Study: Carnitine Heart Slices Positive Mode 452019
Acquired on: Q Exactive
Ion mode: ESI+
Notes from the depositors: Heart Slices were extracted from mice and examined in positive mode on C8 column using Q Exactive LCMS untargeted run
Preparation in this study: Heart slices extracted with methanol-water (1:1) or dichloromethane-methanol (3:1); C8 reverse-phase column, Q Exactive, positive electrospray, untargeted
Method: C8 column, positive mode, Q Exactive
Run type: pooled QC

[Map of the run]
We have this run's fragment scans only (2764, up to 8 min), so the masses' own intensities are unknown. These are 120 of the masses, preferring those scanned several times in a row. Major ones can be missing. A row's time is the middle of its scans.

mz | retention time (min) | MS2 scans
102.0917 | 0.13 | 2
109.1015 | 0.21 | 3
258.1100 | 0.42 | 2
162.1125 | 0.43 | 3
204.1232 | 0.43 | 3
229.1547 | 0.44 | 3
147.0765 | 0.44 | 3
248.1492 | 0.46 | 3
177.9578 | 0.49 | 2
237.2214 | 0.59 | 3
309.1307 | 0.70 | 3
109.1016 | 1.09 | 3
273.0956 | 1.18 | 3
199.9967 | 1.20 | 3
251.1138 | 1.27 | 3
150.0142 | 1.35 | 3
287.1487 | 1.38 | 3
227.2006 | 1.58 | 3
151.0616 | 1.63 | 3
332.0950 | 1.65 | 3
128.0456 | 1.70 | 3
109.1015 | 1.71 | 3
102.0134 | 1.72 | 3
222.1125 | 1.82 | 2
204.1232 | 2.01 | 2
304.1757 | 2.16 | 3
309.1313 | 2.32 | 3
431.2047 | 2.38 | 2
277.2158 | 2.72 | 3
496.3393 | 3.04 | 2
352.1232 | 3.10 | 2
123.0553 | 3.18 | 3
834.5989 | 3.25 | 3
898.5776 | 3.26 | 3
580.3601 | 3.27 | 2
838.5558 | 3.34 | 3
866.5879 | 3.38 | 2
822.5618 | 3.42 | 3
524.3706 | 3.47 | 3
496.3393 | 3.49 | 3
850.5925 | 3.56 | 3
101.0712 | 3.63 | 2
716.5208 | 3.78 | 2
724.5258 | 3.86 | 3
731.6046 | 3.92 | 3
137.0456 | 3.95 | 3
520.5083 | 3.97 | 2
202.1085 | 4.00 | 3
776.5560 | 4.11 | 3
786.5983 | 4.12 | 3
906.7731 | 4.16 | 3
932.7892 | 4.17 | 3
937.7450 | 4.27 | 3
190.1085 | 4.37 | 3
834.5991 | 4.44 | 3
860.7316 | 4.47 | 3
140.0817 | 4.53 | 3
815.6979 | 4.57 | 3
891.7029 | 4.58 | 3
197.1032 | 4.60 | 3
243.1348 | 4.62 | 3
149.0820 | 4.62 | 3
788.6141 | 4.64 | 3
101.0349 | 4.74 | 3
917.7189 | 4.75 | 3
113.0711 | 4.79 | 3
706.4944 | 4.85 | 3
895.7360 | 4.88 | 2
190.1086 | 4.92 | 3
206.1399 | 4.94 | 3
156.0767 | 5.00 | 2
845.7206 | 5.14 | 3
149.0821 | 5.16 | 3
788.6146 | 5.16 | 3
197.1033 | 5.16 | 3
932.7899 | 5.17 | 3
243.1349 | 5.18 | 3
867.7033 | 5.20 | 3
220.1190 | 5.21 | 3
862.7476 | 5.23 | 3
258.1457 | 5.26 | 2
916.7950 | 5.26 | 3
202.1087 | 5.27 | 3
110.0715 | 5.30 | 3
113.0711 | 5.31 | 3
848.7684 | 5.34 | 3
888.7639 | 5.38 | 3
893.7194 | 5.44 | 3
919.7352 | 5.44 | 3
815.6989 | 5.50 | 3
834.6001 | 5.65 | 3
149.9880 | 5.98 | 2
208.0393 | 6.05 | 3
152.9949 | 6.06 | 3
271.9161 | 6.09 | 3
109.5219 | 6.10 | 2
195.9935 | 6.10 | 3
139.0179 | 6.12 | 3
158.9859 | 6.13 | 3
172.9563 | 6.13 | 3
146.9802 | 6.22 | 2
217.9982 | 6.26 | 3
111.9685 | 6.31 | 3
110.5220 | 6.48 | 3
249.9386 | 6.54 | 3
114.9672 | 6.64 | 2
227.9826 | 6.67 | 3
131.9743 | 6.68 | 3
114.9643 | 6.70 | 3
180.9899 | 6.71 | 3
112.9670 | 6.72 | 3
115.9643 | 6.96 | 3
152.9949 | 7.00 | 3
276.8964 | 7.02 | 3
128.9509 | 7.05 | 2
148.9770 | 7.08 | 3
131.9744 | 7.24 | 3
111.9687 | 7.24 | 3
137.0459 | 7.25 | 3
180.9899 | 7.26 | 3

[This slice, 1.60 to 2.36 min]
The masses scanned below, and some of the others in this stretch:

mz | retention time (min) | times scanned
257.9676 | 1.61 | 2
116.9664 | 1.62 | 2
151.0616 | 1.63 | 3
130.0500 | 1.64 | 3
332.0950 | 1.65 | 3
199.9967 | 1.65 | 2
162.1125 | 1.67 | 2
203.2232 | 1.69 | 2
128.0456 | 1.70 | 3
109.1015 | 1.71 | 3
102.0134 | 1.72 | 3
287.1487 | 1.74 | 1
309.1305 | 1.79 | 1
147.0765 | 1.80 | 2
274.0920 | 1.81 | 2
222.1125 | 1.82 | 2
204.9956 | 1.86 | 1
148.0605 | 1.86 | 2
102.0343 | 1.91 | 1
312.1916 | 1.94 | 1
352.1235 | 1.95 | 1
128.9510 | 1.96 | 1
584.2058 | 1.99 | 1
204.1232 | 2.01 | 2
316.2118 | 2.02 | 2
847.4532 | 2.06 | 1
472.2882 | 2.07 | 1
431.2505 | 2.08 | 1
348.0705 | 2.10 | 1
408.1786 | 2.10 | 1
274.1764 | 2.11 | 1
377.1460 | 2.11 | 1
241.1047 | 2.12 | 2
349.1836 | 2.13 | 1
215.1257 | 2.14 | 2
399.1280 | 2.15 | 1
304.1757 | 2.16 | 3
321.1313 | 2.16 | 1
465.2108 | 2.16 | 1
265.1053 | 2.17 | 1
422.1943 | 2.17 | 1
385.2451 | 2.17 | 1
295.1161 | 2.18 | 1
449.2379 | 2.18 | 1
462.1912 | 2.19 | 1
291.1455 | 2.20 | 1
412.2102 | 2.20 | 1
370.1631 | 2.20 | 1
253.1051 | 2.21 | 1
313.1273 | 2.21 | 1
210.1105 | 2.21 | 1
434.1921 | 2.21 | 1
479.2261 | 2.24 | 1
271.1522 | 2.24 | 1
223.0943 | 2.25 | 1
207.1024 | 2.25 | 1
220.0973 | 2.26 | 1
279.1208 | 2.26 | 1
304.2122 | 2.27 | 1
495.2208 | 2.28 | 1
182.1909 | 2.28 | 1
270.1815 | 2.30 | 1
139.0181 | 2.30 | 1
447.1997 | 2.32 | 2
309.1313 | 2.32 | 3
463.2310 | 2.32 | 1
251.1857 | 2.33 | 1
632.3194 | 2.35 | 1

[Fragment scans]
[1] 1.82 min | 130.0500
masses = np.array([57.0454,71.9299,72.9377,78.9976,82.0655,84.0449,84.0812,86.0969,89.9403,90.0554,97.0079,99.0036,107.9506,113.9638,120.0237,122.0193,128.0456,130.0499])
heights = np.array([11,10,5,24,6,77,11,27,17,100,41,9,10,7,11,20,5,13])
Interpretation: Composition C5H8NO3+; not identified further. Estimated probability 0.94.
Annotated peaks: 130.0499 C5H8NO3+ (precursor); 84.0449 C4H6NO+
Chance of each structure for C5H7NO3 [M+H]+: 0.13 Pyroglutamic acid, O=C1CCC(C(=O)O)N1; 0.87 none of these

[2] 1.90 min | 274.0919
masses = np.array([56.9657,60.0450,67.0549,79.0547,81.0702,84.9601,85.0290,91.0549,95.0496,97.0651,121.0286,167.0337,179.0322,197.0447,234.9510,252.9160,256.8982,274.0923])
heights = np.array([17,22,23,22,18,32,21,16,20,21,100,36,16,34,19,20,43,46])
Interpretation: Composition C11H16NO7+; not identified further. May be an in-source fragment. Estimated probability 1.00.
Annotated peaks: 274.0923 C11H16NO7+ (precursor); 197.0447 C9H9O5+; 167.0337 C8H7O4+; 121.0286 C7H5O2+; 97.0651 C6H9O+; 95.0496 C6H7O+; 91.0549 C7H7+; 85.0290 C4H5O2+; 81.0702 C6H9+; 79.0547 C6H7+; 67.0549 C5H7+; 60.0450 C2H6NO+

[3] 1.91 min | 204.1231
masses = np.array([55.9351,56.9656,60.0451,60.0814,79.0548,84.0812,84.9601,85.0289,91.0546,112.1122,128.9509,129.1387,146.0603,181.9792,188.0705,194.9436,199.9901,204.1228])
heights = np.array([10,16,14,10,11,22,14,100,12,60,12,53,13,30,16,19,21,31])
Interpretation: Composition C9H18NO4+; not identified further. Estimated probability 1.00.
Annotated peaks: 204.1228 C9H18NO4+ (precursor); 112.1122 C7H14N+; 91.0546 C7H7+; 85.0289 C4H5O2+; 84.0812 C5H10N+; 79.0548 C6H7+; 60.0814 C3H10N+; 60.0451 C2H6NO+

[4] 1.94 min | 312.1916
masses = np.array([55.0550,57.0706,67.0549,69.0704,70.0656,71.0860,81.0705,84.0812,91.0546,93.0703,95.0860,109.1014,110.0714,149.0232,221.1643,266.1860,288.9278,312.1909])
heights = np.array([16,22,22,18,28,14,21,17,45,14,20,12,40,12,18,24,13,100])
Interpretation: C15H26N3O4+; most likely C15H25N3O4 as [M+H]+. No structure assigned. Estimated probability 0.80.
Annotated peaks: 312.1909 C15H26N3O4+ (precursor); 266.1860 C14H24N3O2+; 149.0232 C8H5O3+; 110.0714 C5H8N3+; 109.1014 C8H13+; 95.0860 C7H11+; 93.0703 C7H9+; 91.0546 C7H7+; 84.0812 C5H10N+; 81.0705 C6H9+; 71.0860 C5H11+; 70.0656 C4H8N+; 69.0704 C5H9+; 67.0549 C5H7+; 57.0706 C4H9+; 55.0550 C4H7+
Chance of each structure for C15H25N3O4 [M+H]+: 0.07 O=C(CCCCCCCCO)NC(Cc1cnc[nH]1)C(=O)O (in silico); 0.06 CCCCCCCC(O)C(=O)NC(Cc1cnc[nH]1)C(=O)O (in silico); 0.87 none of these

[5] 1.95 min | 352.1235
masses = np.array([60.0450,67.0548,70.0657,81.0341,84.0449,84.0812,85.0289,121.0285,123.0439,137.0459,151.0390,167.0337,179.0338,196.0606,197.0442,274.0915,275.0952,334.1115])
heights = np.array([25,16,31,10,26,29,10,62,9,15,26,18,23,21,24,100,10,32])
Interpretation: C13H22NO10+; most likely C13H21NO10 as [M+H]+. No structure assigned. Estimated probability 0.95.
Annotated peaks: 179.0338 C9H7O4+; 167.0337 C8H7O4+; 151.0390 C8H7O3+; 123.0439 C7H7O2+; 121.0285 C7H5O2+; 85.0289 C4H5O2+; 84.0812 C5H10N+; 84.0449 C4H6NO+; 81.0341 C5H5O+; 70.0657 C4H8N+; 67.0548 C5H7+; 60.0450 C2H6NO+
Chance of each structure for C13H21NO10 [M+H]+: 0.25 N-Acetyl-9-O-acetylneuraminic acid, CC(=O)NC1C(O)CC(O)(C(=O)O)OC1C(O)C(O)COC(C)=O; 0.11 CC(=O)NC1C(OC(C)=O)CC(O)(C(=O)O)OC1C(O)C(O)CO; 0.11 7-O-Acetyl-N-acetylneuraminic acid, CC(=O)NC1C(O)CC(O)(C(=O)O)OC1C(OC(C)=O)C(O)CO; 0.04 CC(=O)NC1C(O)CC(O)(C(=O)O)OC1C(O)C(CO)OC(C)=O; 0.04 CC(=O)NC(C(O)CC(=O)C(=O)O)C(O)C(O)C(O)COC(C)=O; 0.45 none of these

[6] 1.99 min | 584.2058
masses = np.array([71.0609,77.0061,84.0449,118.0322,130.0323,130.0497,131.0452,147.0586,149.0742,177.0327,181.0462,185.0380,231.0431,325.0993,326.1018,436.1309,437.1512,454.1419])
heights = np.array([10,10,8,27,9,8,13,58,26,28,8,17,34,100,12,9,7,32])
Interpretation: C21H38N5O10S2+; most likely C21H37N5O10S2 as [M+H]+. No structure assigned. Estimated probability 0.94.
Annotated peaks: 185.0380 C7H9N2O2S+; 149.0742 C5H13N2OS+; 147.0586 C5H11N2OS+; 131.0452 C4H7N2O3+; 130.0497 C5H8NO3+; 130.0323 C5H8NOS+; 118.0322 C4H8NOS+; 84.0449 C4H6NO+; 77.0061 C2H5OS+; 71.0609 C3H7N2+
Chance of each structure for C21H37N5O10S2 [M+H]+: 0.23 CC(C)(CO)C(O)C(=O)NCCC(=O)NCCSSCC(NC(=O)CCC(N)C(=O)O)C(=O)NCC(=O)O (in silico); 0.77 none of these

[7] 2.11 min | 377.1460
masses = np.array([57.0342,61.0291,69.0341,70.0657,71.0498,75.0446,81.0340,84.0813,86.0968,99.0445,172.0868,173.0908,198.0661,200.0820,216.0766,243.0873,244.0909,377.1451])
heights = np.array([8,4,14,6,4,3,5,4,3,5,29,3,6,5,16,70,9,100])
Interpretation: [M+H]+ of Riboflavin (C17H20N4O6); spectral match. Cc1cc2nc3c(=O)[nH]c(=O)nc-3n(CC(O)C(O)C(O)CO)c2cc1C. (Organoheterocyclic compounds > Pteridines and derivatives).
Annotated peaks: 377.1451 C17H21N4O6+ (precursor); 216.0766 C11H10N3O2+; 200.0820 C11H10N3O+; 198.0661 C11H8N3O+; 172.0868 C10H10N3+; 99.0445 C5H7O2+; 81.0340 C5H5O+; 75.0446 C3H7O2+; 71.0498 C4H7O+; 69.0341 C4H5O+; 61.0291 C2H5O2+; 57.0342 C3H5O+

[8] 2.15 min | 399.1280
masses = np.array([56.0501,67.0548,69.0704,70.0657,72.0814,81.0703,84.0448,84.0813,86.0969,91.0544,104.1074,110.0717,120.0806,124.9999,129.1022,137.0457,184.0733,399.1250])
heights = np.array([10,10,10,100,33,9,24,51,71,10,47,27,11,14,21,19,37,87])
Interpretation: Elutes with scan 7, and the two masses fit one molecule, C17H20N4O6, as [M+H]+ there and [M+Na]+ here. Without that clue: Small ions: 120.0806 C8H10N+, 110.0717 C5H8N3+, 104.1074 C5H14NO+, 91.0544 C7H7+, 86.0969 C5H12N+, 84.0813 C5H10N+, 84.0448 C4H6NO+, 81.0703 C6H9+, 72.0814 C4H10N+, 70.0657 C4H8N+, 69.0704 C5H9+, 67.0548 C5H7+, 56.0501 C3H6N+. Possible markers: 110.0717 (histidine immonium), 104.1074 (choline), 84.0813 (lysine or pipecolate immonium). Formula: undetermined. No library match.

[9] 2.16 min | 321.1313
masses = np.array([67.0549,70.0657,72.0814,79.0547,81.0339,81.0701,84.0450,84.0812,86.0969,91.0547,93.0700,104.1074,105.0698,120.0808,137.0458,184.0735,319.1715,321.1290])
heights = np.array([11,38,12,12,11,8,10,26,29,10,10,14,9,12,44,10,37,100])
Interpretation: Small ions: 120.0808 C8H10N+, 105.0698 C8H9+, 104.1074 C5H14NO+, 93.0700 C7H9+, 91.0547 C7H7+, 86.0969 C5H12N+, 84.0812 C5H10N+, 84.0450 C4H6NO+, 81.0701 C6H9+, 81.0339 C5H5O+, 79.0547 C6H7+, 72.0814 C4H10N+, 70.0657 C4H8N+, 67.0549 C5H7+. Possible markers: 120.0808 (phenylalanine immonium), 104.1074 (choline), 91.0547 (benzyl or tropylium). Formula: undetermined. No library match.

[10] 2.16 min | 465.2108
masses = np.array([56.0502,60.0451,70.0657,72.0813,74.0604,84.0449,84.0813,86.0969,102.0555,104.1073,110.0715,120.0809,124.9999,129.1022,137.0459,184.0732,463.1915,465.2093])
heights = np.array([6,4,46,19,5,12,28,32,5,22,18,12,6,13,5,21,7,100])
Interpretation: Small ions: 120.0809 C8H10N+, 110.0715 C5H8N3+, 104.1073 C5H14NO+, 102.0555 C4H8NO2+, 86.0969 C5H12N+, 84.0813 C5H10N+, 84.0449 C4H6NO+, 74.0604 C3H8NO+, 72.0813 C4H10N+, 70.0657 C4H8N+, 60.0451 C2H6NO+, 56.0502 C3H6N+. Possible markers: 120.0809 (phenylalanine immonium), 110.0715 (histidine immonium), 104.1073 (choline). Formula: undetermined. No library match.

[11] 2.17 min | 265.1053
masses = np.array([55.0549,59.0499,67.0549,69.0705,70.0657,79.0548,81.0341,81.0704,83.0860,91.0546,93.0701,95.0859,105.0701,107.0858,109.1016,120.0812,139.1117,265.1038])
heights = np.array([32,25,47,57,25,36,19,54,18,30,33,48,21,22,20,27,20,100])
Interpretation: Small ions: 120.0812 C8H10N+, 109.1016 C8H13+, 107.0858 C8H11+, 105.0701 C8H9+, 95.0859 C7H11+, 93.0701 C7H9+, 91.0546 C7H7+, 83.0860 C6H11+, 81.0704 C6H9+, 81.0341 C5H5O+, 79.0548 C6H7+, 70.0657 C4H8N+, 69.0705 C5H9+, 67.0549 C5H7+, 59.0499 C3H7O+, 55.0549 C4H7+. Possible markers: 120.0812 (phenylalanine immonium), 91.0546 (benzyl or tropylium), 70.0657 (proline immonium). Formula: undetermined. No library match.

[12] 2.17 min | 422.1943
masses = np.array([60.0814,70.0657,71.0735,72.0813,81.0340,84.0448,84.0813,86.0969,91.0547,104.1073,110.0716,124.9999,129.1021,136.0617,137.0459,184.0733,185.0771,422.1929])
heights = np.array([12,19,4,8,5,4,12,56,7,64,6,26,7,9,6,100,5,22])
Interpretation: Small ions: 110.0716 C5H8N3+, 104.1073 C5H14NO+, 91.0547 C7H7+, 86.0969 C5H12N+, 84.0813 C5H10N+, 72.0813 C4H10N+, 70.0657 C4H8N+, 60.0814 C3H10N+. Possible markers: 104.1073 (choline), 70.0657 (proline immonium). Formula: undetermined. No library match.

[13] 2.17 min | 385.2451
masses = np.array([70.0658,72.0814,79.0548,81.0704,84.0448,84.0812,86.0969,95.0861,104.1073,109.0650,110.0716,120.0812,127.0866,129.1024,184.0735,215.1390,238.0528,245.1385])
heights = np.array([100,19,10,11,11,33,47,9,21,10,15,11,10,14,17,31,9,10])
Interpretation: Tentative composition C18H33N4O5+. This scan alone may not settle the call. Estimated probability 0.71.
Annotated peaks: 245.1385 C12H21O5+; 215.1390 C10H19N2O3+; 129.1024 C6H13N2O+; 127.0866 C6H11N2O+; 120.0812 C8H10N+; 110.0716 C5H8N3+; 109.0650 C7H9O+; 104.1073 C5H14NO+; 95.0861 C7H11+; 86.0969 C5H12N+; 84.0812 C5H10N+; 84.0448 C4H6NO+; 81.0704 C6H9+; 79.0548 C6H7+; 72.0814 C4H10N+; 70.0658 C4H8N+
Chance of each structure for C18H32N4O5 [M+H]+: 0.07 CC(C)CC(N)C(=O)NCC(=O)N1CCCC1C(=O)NC(C(=O)O)C(C)C (in silico); 0.05 CCC(C)C(N)C(=O)NCC(=O)N1CCCC1C(=O)NC(C(=O)O)C(C)C (in silico); 0.88 none of these

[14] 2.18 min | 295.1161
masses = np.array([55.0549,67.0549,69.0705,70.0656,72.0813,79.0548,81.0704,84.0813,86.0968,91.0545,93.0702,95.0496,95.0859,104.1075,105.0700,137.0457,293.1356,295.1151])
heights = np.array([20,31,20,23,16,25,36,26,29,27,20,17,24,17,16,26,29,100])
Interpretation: Tentative composition C11H15N6O4+. This spectrum alone may not be enough to confirm it. Estimated probability 0.52.
Annotated peaks: 295.1151 C11H15N6O4+ (precursor); 137.0457 C5H5N4O+; 95.0859 C7H11+; 95.0496 C6H7O+; 93.0702 C7H9+; 91.0545 C7H7+; 86.0968 C5H12N+; 84.0813 C5H10N+; 81.0704 C6H9+; 79.0548 C6H7+; 72.0813 C4H10N+; 70.0656 C4H8N+; 69.0705 C5H9+; 67.0549 C5H7+; 55.0549 C4H7+

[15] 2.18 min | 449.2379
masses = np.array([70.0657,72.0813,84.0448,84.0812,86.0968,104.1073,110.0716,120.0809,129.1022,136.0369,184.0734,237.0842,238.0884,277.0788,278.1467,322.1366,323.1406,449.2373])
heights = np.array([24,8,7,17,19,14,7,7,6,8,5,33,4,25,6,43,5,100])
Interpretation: Small ions: 120.0809 C8H10N+, 110.0716 C5H8N3+, 104.1073 C5H14NO+, 86.0968 C5H12N+, 84.0812 C5H10N+, 84.0448 C4H6NO+, 72.0813 C4H10N+, 70.0657 C4H8N+. Possible markers: 120.0809 (phenylalanine immonium), 110.0716 (histidine immonium), 104.1073 (choline). Formula: undetermined. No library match.

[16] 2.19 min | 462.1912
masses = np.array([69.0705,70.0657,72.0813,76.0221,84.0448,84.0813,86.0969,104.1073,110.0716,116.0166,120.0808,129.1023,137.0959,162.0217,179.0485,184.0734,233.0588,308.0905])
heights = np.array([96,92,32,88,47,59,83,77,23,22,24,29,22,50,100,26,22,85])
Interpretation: Small ions: 120.0808 C8H10N+, 110.0716 C5H8N3+, 104.1073 C5H14NO+, 86.0969 C5H12N+, 84.0813 C5H10N+, 84.0448 C4H6NO+, 72.0813 C4H10N+, 70.0657 C4H8N+, 69.0705 C5H9+. Possible markers: 120.0808 (phenylalanine immonium), 110.0716 (histidine immonium), 104.1073 (choline). Ranked ion formulas (unconfirmed): C19H32N3O8S+ 0.12. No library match.

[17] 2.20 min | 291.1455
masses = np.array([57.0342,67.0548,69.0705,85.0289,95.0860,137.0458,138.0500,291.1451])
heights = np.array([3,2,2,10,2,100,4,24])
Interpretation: Tentative composition C14H19N4O3+. This spectrum alone may not be enough to confirm it. Estimated probability 0.52.
Annotated peaks: 291.1451 C14H19N4O3+ (precursor); 137.0458 C5H5N4O+; 85.0289 C4H5O2+

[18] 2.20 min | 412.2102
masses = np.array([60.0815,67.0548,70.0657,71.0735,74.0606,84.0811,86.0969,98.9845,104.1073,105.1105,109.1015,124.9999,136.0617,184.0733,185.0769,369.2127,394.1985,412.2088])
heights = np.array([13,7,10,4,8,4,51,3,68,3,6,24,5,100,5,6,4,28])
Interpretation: A weak lead: LPC 9:1;O, C17H34NO8P, [M+H]+. Estimated probability 0.75.
Annotated peaks: 412.2088 C17H35NO8P+ (precursor); 184.0733 C5H15NO4P+; 136.0617 C4H10NO4+; 124.9999 C2H6O4P+; 109.1015 C8H13+; 104.1073 C5H14NO+; 86.0969 C5H12N+; 74.0606 C3H8NO+; 70.0657 C4H8N+; 67.0548 C5H7+; 60.0815 C3H10N+

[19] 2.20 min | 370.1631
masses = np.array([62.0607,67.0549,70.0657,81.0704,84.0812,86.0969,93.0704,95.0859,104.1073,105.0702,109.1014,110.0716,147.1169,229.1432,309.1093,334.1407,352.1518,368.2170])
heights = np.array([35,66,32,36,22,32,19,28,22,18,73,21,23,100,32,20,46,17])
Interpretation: Composition C14H29NO8P+; not identified further. Estimated probability 0.94. Class: Glycerophospholipids.
Annotated peaks: 352.1518 C14H27NO7P+; 334.1407 C14H25NO6P+; 309.1093 C12H22O7P+; 229.1432 C12H21O4+; 147.1169 C11H15+; 109.1014 C8H13+; 105.0702 C8H9+; 104.1073 C5H14NO+; 95.0859 C7H11+; 93.0704 C7H9+; 86.0969 C5H12N+; 84.0812 C5H10N+; 81.0704 C6H9+; 70.0657 C4H8N+; 67.0549 C5H7+; 62.0607 C2H8NO+

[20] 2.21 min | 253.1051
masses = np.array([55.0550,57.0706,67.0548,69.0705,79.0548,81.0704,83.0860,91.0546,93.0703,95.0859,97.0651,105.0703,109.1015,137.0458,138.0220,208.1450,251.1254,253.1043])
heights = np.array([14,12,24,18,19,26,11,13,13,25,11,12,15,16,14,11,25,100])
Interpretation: Small ions: 109.1015 C8H13+, 97.0651 C6H9O+, 95.0859 C7H11+, 93.0703 C7H9+, 91.0546 C7H7+, 83.0860 C6H11+, 81.0704 C6H9+, 79.0548 C6H7+, 69.0705 C5H9+, 67.0548 C5H7+, 57.0706 C4H9+, 55.0550 C4H7+. Possible markers: 91.0546 (benzyl or tropylium). Formula: undetermined. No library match.

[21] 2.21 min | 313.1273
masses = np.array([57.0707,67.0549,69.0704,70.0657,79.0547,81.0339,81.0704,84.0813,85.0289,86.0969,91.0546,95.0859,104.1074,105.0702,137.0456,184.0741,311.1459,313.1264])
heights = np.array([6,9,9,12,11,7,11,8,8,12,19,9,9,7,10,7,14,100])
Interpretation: Small ions: 105.0702 C8H9+, 104.1074 C5H14NO+, 95.0859 C7H11+, 91.0546 C7H7+, 86.0969 C5H12N+, 85.0289 C4H5O2+, 84.0813 C5H10N+, 81.0704 C6H9+, 81.0339 C5H5O+, 79.0547 C6H7+, 70.0657 C4H8N+, 69.0704 C5H9+, 67.0549 C5H7+, 57.0707 C4H9+. Possible markers: 104.1074 (choline), 91.0546 (benzyl or tropylium), 84.0813 (lysine or pipecolate immonium). Formula: undetermined. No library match.

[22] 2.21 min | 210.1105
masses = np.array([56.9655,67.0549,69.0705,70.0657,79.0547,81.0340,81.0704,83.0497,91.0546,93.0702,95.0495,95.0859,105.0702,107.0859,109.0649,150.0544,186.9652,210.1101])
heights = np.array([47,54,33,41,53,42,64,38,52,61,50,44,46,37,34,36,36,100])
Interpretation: C9H17NNaO3+; most likely C9H17NO3 as [M+Na]+. No structure assigned. This ion alone may not settle the call. Estimated probability 0.71.
Annotated peaks: 210.1101 C9H17NNaO3+ (precursor); 109.0649 C7H9O+; 107.0859 C8H11+; 105.0702 C8H9+; 95.0859 C7H11+; 95.0495 C6H7O+; 93.0702 C7H9+; 91.0546 C7H7+; 83.0497 C5H7O+; 81.0704 C6H9+; 81.0340 C5H5O+; 79.0547 C6H7+; 70.0657 C4H8N+; 69.0705 C5H9+; 67.0549 C5H7+

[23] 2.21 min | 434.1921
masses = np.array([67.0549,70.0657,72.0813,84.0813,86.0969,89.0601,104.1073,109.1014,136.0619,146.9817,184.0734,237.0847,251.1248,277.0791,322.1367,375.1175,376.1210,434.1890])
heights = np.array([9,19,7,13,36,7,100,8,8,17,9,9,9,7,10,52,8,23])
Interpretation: Comes out with scan 18, and together they fit one molecule, C17H34NO8P, as [M+H]+ there and [M+Na]+ here. A weak lead: LPC 9:1;O, C17H34NO8P, [M+Na]+. This scan alone may not settle the call. Estimated probability 0.78.
Annotated peaks: 434.1890 C17H34NNaO8P+ (precursor); 375.1175 C14H25NaO8P+; 251.1248 C12H20NaO4+; 146.9817 C2H5NaO4P+; 109.1014 C8H13+; 104.1073 C5H14NO+; 89.0601 C4H9O2+; 86.0969 C5H12N+; 84.0813 C5H10N+; 72.0813 C4H10N+; 70.0657 C4H8N+; 67.0549 C5H7+

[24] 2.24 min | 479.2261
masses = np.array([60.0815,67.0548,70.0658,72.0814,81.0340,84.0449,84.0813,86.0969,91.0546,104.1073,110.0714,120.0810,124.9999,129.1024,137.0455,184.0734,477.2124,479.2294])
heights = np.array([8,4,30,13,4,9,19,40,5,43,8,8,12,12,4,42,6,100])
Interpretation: Small ions: 120.0810 C8H10N+, 110.0714 C5H8N3+, 104.1073 C5H14NO+, 91.0546 C7H7+, 86.0969 C5H12N+, 84.0813 C5H10N+, 84.0449 C4H6NO+, 81.0340 C5H5O+, 72.0814 C4H10N+, 70.0658 C4H8N+, 67.0548 C5H7+, 60.0815 C3H10N+. Possible markers: 120.0810 (phenylalanine immonium), 110.0714 (histidine immonium), 104.1073 (choline). Formula: undetermined. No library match.

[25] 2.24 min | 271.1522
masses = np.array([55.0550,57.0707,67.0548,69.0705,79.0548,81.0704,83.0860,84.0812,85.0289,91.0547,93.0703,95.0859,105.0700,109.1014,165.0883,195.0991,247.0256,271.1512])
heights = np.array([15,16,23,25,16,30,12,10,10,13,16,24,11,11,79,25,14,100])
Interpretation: Small ions: 109.1014 C8H13+, 105.0700 C8H9+, 95.0859 C7H11+, 93.0703 C7H9+, 91.0547 C7H7+, 84.0812 C5H10N+, 83.0860 C6H11+, 81.0704 C6H9+, 79.0548 C6H7+, 69.0705 C5H9+, 67.0548 C5H7+, 57.0707 C4H9+, 55.0550 C4H7+. Possible markers: 91.0547 (benzyl or tropylium). Formula: undetermined. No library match.

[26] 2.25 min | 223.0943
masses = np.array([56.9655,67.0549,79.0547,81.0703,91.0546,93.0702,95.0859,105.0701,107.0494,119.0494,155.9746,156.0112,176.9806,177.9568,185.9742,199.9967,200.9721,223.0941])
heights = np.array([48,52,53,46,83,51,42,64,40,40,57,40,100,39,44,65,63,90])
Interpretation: C10H16NaO4+; most likely C10H16O4 as [M+Na]+. No structure assigned. This scan alone may not settle the call. Estimated probability 0.80.
Annotated peaks: 223.0941 C10H16NaO4+ (precursor); 119.0494 C8H7O+; 107.0494 C7H7O+; 105.0701 C8H9+; 95.0859 C7H11+; 93.0702 C7H9+; 91.0546 C7H7+; 81.0703 C6H9+; 79.0547 C6H7+; 67.0549 C5H7+

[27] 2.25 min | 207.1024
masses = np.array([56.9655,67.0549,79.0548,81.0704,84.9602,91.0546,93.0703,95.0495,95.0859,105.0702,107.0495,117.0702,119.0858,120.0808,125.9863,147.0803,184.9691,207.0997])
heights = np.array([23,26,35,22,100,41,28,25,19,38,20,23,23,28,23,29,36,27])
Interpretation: Small ions: 119.0858 C9H11+, 117.0702 C9H9+, 107.0495 C7H7O+, 105.0702 C8H9+, 95.0859 C7H11+, 95.0495 C6H7O+, 93.0703 C7H9+, 91.0546 C7H7+, 81.0704 C6H9+, 79.0548 C6H7+, 67.0549 C5H7+. Possible markers: 91.0546 (benzyl or tropylium). Formula: undetermined. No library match.

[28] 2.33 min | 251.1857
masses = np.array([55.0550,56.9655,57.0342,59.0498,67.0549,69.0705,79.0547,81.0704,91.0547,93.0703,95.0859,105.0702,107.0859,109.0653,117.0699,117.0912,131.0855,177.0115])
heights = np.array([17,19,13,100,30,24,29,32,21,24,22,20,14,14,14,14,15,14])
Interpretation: C12H27O5+; most likely C12H26O5 as [M+H]+. No structure assigned. Estimated probability 0.95. Class: Organooxygen compounds.
Annotated peaks: 131.0855 C10H11+; 117.0912 C6H13O2+; 117.0699 C9H9+; 109.0653 C7H9O+; 107.0859 C8H11+; 105.0702 C8H9+; 95.0859 C7H11+; 93.0703 C7H9+; 91.0547 C7H7+; 81.0704 C6H9+; 79.0547 C6H7+; 69.0705 C5H9+; 67.0549 C5H7+; 59.0498 C3H7O+; 57.0342 C3H5O+; 55.0550 C4H7+
Chance of each structure for C12H26O5 [M+H]+: 0.30 Tetrapropylene glycol, CC(O)COC(C)COC(C)COC(C)CO; 0.70 none of these

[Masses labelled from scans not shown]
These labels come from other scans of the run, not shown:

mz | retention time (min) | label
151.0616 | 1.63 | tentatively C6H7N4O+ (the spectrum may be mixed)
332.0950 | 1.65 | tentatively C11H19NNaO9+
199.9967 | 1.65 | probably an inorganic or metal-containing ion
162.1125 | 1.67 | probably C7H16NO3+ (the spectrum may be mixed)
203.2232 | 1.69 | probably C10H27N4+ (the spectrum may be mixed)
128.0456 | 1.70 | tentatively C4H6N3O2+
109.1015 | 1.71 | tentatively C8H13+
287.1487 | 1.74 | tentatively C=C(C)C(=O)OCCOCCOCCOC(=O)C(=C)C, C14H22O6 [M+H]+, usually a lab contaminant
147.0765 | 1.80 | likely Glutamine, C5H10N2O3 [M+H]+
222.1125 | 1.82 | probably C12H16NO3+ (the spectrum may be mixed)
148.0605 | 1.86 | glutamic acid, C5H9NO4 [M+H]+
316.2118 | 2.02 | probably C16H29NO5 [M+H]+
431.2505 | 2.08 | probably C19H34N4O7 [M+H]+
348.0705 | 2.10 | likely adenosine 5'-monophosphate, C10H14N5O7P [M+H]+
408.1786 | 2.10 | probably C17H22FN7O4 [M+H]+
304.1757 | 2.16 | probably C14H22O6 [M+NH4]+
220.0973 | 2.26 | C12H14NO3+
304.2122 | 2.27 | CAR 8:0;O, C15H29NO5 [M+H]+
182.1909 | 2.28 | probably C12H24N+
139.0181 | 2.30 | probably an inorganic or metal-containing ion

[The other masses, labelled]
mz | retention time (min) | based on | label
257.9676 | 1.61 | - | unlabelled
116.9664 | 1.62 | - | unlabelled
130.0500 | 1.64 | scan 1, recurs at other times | C5H8NO3+ (perhaps background, or a peak's tail)
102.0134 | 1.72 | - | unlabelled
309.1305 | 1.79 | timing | probably [M+Na]+ of the molecule that gives 287.1487 (tentatively C=C(C)C(=O)OCCOCCOCCOC(=O)C(=C)C), usually a lab contaminant
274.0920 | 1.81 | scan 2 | C11H16NO7+
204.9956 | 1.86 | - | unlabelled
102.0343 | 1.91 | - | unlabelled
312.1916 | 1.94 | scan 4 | probably C15H25N3O4 [M+H]+
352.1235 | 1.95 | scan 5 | probably C13H21NO10 [M+H]+
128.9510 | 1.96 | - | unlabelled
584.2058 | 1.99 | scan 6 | probably C21H37N5O10S2 [M+H]+
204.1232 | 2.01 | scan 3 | C9H18NO4+
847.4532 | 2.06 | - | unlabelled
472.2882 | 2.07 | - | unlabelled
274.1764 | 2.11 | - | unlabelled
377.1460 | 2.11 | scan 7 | putatively Riboflavin, C17H20N4O6 [M+H]+
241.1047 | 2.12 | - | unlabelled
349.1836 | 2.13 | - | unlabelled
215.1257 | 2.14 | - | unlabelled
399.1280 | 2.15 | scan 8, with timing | probably [M+Na]+ of the molecule that gives 377.1460 (putatively Riboflavin)
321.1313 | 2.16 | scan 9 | unlabelled
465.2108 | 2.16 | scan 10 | unlabelled
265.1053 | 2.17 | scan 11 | unlabelled
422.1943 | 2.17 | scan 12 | unlabelled
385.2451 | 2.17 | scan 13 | tentatively C18H33N4O5+
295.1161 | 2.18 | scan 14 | tentatively C11H15N6O4+
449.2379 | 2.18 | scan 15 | unlabelled
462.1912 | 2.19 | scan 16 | unlabelled
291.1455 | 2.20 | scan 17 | tentatively C14H19N4O3+
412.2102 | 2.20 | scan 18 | tentatively LPC 9:1;O, C17H34NO8P [M+H]+
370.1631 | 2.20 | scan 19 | C14H29NO8P+
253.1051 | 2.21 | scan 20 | unlabelled
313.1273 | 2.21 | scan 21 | unlabelled
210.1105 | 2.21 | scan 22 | probably C9H17NO3 [M+Na]+
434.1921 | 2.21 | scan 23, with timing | probably [M+Na]+ of the molecule that gives 412.2102 (tentatively LPC 9:1;O)
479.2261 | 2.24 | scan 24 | unlabelled
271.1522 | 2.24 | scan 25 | unlabelled
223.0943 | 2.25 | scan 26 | probably C10H16O4 [M+Na]+
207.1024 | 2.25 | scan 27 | unlabelled
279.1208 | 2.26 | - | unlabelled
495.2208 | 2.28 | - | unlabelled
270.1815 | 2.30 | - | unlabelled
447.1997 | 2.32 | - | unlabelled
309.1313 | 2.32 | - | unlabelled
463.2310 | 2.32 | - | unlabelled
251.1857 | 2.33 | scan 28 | probably C12H26O5 [M+H]+
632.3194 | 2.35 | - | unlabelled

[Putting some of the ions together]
- At 1.74 min, 2 masses probably come from one molecule, tentatively C=C(C)C(=O)OCCOCCOCCOC(=O)C(=C)C (C14H22O6), usually a lab contaminant: 287.1487 [M+H]+ and 309.1305 [M+Na]+.
- At 2.11 min, 2 masses probably come from one molecule, putatively Riboflavin (C17H20N4O6): 377.1460 [M+H]+ and 399.1280 [M+Na]+.
- At 2.20 min, 2 masses probably come from one molecule, tentatively LPC 9:1;O (C17H34NO8P): 412.2102 [M+H]+ and 434.1921 [M+Na]+.